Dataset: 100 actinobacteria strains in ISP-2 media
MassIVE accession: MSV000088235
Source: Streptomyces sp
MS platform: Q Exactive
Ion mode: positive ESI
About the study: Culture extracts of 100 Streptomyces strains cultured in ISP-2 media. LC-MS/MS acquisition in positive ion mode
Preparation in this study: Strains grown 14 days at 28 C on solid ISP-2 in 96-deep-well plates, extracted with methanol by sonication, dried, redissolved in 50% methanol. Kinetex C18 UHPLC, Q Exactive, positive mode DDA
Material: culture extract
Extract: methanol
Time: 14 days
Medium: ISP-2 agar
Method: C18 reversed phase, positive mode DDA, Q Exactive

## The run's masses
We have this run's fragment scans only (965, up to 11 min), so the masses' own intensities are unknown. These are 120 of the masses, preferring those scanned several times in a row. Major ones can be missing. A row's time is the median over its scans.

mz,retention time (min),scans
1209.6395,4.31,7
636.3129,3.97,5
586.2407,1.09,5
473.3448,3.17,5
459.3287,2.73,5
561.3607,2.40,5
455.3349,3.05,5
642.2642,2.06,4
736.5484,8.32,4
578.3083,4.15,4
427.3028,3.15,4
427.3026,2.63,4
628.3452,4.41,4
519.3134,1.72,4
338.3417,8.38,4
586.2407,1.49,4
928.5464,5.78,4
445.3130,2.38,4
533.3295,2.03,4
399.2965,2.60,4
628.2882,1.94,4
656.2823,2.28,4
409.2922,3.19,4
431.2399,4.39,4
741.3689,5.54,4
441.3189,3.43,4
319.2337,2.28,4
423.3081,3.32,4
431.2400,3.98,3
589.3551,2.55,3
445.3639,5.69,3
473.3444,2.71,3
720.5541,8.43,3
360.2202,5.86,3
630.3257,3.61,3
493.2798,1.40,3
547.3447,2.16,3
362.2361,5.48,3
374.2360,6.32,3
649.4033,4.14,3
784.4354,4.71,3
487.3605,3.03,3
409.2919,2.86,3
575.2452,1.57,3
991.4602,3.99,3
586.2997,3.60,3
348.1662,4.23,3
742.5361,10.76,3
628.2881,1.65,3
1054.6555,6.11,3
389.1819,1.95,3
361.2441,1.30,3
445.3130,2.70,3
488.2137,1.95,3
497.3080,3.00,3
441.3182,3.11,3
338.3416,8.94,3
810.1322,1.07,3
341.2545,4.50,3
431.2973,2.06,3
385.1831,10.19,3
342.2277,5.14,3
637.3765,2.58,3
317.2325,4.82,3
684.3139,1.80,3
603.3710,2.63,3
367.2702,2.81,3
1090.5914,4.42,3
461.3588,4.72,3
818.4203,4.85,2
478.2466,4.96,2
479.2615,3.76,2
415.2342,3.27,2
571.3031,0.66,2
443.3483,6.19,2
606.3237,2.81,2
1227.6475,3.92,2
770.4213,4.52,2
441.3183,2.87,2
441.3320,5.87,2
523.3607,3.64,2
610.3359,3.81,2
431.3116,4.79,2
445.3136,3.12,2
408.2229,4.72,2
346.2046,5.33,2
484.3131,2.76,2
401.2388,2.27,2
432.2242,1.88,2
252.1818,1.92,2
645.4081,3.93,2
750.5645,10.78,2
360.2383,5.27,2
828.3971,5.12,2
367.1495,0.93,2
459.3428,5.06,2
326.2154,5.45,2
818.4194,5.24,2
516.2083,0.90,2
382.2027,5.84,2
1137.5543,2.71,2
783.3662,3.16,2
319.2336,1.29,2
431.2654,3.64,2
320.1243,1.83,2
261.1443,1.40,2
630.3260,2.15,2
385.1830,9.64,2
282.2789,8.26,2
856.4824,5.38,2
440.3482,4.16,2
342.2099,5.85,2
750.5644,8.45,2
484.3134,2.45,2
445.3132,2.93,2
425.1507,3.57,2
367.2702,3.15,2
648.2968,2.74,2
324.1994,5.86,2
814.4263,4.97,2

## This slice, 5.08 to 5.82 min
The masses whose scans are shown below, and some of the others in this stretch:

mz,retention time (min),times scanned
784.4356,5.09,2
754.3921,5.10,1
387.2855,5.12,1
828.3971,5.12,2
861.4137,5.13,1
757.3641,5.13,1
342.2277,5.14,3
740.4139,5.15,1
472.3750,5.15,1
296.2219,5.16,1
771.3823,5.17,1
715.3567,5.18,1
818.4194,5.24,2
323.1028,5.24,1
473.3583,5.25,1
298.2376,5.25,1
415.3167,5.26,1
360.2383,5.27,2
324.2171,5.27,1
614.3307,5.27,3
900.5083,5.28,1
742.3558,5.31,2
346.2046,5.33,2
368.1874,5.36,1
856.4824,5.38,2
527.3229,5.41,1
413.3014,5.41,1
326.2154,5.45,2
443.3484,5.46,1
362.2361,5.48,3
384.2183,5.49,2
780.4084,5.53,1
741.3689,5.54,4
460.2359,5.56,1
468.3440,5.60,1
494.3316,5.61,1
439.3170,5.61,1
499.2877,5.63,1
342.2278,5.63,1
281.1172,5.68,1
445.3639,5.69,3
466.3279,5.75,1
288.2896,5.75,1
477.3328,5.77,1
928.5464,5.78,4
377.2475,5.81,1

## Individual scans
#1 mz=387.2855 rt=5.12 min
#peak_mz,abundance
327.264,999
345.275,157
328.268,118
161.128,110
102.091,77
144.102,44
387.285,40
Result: Neutral losses: C2H2O to 345.275, C2H4O2 to 327.264. Ion C20H39N2O5+, likely [M+H]+ of C20H38N2O5; structure open. A better scan would help confirm this.

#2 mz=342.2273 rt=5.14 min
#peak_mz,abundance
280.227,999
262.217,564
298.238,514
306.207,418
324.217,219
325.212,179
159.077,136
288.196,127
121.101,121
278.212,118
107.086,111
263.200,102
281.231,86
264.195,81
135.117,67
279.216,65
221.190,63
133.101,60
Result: Fragment formulas: 280.227 C17H30NO2+, 262.217 C17H28NO+. Ion C18H32NO5+, likely [M+H]+ of C18H31NO5; structure open.

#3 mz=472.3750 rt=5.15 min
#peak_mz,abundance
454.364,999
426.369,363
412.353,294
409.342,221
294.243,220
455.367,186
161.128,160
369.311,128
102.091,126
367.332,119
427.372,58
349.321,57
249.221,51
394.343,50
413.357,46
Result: Neutral losses: H2O to 454.364, CH2O2 to 426.369, C2H4O2 to 412.353. Ion formula probably C25H50N3O5+.

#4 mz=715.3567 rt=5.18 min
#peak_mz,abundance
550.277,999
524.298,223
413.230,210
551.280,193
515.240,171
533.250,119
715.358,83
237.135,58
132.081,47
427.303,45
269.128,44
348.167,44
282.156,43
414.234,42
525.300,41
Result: Ion C37H47N8O7+, likely [M+H]+ of C37H46N8O7; structure open.

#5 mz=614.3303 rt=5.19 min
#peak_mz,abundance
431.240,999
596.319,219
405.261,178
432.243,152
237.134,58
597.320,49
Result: Neutral losses: H2O to 596.319. Peaks explained: 596.319 C30H42N7O6+, 431.240 C21H31N6O4+. Ion formula probably C30H44N7O7+.

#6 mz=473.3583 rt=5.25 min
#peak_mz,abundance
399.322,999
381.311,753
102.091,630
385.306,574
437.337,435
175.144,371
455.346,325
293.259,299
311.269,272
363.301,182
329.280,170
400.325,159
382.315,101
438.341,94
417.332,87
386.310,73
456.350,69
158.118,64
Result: Fragment formulas: 399.322 C22H43N2O4+, 381.311 C22H41N2O3+, 102.091 C5H12NO+. Ion formula probably C25H49N2O6+.

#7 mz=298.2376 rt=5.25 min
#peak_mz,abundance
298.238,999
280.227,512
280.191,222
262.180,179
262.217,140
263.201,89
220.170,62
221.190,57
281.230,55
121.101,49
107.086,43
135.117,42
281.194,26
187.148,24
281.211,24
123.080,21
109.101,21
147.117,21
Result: The ion is C17H32NO3+.

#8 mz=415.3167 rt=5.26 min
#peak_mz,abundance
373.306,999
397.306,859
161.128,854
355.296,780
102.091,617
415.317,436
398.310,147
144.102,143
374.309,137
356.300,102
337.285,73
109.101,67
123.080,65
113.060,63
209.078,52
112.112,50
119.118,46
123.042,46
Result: Assigned ions: 397.306 C22H41N2O4+, 373.306 C20H41N2O4+, 161.128 C7H17N2O2+. Ion C22H43N2O5+, likely [M+H]+ of C22H42N2O5; structure open.

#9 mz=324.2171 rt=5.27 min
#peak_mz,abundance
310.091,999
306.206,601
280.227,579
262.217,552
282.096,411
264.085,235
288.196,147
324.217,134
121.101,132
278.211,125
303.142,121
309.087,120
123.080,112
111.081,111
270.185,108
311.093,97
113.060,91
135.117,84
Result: Neutral losses: H2O to 306.206, 2 H2O to 288.196, CO2 to 280.227, CH2O2 to 278.211. The ion is C18H30NO4+.

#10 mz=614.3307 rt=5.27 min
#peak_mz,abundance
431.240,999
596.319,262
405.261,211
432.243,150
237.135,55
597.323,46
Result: Neutral losses: H2O to 596.319. Ion formula probably C30H44N7O7+.

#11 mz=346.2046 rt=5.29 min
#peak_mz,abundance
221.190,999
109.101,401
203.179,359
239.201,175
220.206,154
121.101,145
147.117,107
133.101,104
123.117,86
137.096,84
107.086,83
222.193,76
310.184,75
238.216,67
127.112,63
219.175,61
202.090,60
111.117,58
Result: Fragment formulas: 221.190 C15H25O+, 109.101 C8H13+. The ion is C17H32NO4S+.

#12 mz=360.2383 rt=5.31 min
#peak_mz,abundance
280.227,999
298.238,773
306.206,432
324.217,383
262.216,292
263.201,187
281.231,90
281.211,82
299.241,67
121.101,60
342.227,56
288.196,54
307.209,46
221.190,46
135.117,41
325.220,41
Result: Fragment formulas: 324.217 C18H30NO4+, 306.206 C18H28NO3+, 298.238 C17H32NO3+, 280.227 C17H30NO2+. Ion C18H34NO6+, likely [M+H]+ of C18H33NO6; structure open.

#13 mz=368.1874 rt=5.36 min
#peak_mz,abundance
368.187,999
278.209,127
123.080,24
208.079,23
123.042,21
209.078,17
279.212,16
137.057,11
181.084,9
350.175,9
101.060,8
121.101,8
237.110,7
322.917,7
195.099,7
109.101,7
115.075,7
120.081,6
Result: The ion is C17H31NNaO4S+. This ion alone may not settle the call.

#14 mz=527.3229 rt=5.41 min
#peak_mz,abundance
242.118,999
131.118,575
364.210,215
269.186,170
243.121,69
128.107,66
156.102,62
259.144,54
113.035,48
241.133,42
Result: Ion formula probably C29H43N4O5+. This ion alone may not settle the call.

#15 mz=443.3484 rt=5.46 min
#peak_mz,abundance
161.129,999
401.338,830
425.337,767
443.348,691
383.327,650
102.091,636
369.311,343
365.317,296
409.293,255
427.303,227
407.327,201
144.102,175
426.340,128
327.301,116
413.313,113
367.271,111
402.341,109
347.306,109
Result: Peaks explained: 425.337 C24H45N2O4+, 401.338 C22H45N2O4+, 161.129 C7H17N2O2+. Ion C24H47N2O5+, likely [M+H]+ of C24H46N2O5; structure open.

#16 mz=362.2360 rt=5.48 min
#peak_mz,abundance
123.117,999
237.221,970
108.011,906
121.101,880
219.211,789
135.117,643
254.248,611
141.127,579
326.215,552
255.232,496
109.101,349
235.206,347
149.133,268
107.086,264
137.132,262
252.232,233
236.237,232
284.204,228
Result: Neutral losses: 2 H2O to 326.215. Fragment formulas: 237.221 C16H29O+, 219.211 C16H27+, 135.117 C10H15+, 123.117 C9H15+, 121.101 C9H13+, 108.011 C2H6NO2S+. Ion formula probably C18H36NO4S+.

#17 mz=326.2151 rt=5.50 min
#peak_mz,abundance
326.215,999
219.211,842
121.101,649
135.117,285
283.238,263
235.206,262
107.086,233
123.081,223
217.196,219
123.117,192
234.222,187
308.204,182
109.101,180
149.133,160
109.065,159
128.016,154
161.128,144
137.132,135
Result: Neutral losses: H2O to 308.204. Ion C18H32NO2S+, likely [M+H]+ of C18H31NO2S; structure open.

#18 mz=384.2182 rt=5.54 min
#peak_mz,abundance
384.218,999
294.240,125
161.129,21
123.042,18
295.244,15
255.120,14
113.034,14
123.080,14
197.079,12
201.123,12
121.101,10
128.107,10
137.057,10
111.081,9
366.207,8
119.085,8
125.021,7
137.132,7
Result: By mass alone: 161.129 C7H17N2O2+, 128.107 C7H14NO+, 121.101 C9H13+, 113.034 C4H5N2O2+, 111.081 C7H11O+.

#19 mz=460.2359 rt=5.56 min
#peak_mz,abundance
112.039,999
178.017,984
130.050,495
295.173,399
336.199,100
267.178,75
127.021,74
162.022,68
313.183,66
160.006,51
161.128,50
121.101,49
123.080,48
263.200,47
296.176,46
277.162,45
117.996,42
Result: By mass alone: 130.050 C5H8NO3+, 112.039 C5H6NO2+. Ranked ion formulas (unconfirmed): C22H38NO7S+, score 0.41.

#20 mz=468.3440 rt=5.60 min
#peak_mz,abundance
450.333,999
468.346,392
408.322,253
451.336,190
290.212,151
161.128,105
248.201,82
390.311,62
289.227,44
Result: Ion formula probably C25H46N3O5+.

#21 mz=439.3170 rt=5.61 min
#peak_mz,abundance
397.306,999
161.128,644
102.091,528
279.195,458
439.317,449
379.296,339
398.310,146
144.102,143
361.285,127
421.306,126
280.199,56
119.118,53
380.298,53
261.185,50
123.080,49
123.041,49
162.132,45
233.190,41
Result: Ion formula probably C24H43N2O5+.

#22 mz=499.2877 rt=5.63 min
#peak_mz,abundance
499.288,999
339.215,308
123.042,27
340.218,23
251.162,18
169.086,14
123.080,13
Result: No annotation.

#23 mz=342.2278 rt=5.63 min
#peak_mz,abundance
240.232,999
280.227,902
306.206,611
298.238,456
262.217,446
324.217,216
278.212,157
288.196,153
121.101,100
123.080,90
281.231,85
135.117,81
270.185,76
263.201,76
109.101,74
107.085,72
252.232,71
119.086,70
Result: Ion C18H32NO5+, likely [M+H]+ of C18H31NO5; structure open.

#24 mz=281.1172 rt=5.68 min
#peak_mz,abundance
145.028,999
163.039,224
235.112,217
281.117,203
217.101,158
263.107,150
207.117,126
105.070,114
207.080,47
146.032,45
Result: The ion is C18H17O3+.

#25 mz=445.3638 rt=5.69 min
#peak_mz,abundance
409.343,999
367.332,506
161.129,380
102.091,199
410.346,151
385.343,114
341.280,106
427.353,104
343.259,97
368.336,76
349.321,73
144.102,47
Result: Ion C24H49N2O5+, likely [M+H]+ of C24H48N2O5; structure open.

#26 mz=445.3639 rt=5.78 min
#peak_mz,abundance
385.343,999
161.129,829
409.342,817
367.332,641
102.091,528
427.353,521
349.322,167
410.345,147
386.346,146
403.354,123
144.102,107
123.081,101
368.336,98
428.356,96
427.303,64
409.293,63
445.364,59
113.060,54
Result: Ion C24H49N2O5+, likely [M+H]+ of C24H48N2O5; structure open.

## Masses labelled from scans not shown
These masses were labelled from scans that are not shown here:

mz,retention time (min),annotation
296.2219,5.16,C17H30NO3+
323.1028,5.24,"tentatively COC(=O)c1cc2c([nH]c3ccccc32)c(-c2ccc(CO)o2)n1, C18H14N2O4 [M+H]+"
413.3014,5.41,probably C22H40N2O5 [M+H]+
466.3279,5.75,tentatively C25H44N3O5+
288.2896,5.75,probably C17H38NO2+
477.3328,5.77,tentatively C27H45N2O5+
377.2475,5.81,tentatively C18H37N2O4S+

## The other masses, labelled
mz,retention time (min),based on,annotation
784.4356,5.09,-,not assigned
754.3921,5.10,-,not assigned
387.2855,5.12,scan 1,probably C20H38N2O5 [M+H]+
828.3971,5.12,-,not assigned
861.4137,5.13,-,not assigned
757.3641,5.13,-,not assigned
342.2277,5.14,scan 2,probably C18H31NO5 [M+H]+
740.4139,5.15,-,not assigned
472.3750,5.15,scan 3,tentatively C25H50N3O5+
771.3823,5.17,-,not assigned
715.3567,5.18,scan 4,probably C37H46N8O7 [M+H]+
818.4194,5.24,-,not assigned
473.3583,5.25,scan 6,tentatively C25H49N2O6+
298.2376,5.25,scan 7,C17H32NO3+
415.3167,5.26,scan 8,probably C22H42N2O5 [M+H]+
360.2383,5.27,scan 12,probably C18H33NO6 [M+H]+
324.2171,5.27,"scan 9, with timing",probably [M+H-2H2O]+ of the molecule that gives 360.2383 (C18H33NO6)
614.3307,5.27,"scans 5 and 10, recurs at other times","tentatively C30H44N7O7+ (perhaps background, or a peak's tail)"
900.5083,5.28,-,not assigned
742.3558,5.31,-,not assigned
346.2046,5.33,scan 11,C17H32NO4S+
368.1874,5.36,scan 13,probably C17H31NNaO4S+
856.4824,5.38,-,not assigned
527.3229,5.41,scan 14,tentatively C29H43N4O5+
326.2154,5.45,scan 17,probably C18H31NO2S [M+H]+
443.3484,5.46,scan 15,probably C24H46N2O5 [M+H]+
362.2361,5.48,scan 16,tentatively C18H36NO4S+
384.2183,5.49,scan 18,not assigned
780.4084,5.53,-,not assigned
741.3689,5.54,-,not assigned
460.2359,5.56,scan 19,not assigned
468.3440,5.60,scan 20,tentatively C25H46N3O5+
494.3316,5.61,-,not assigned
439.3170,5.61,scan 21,tentatively C24H43N2O5+
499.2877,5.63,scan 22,not assigned
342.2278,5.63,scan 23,probably C18H31NO5 [M+H]+
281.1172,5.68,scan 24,C18H17O3+
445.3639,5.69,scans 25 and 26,probably C24H48N2O5 [M+H]+
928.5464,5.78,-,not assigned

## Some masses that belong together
- At 5.27 min, 2 masses probably come from one molecule, C18H33NO6: 360.2383 [M+H]+ and 324.2171 [M+H-2H2O]+.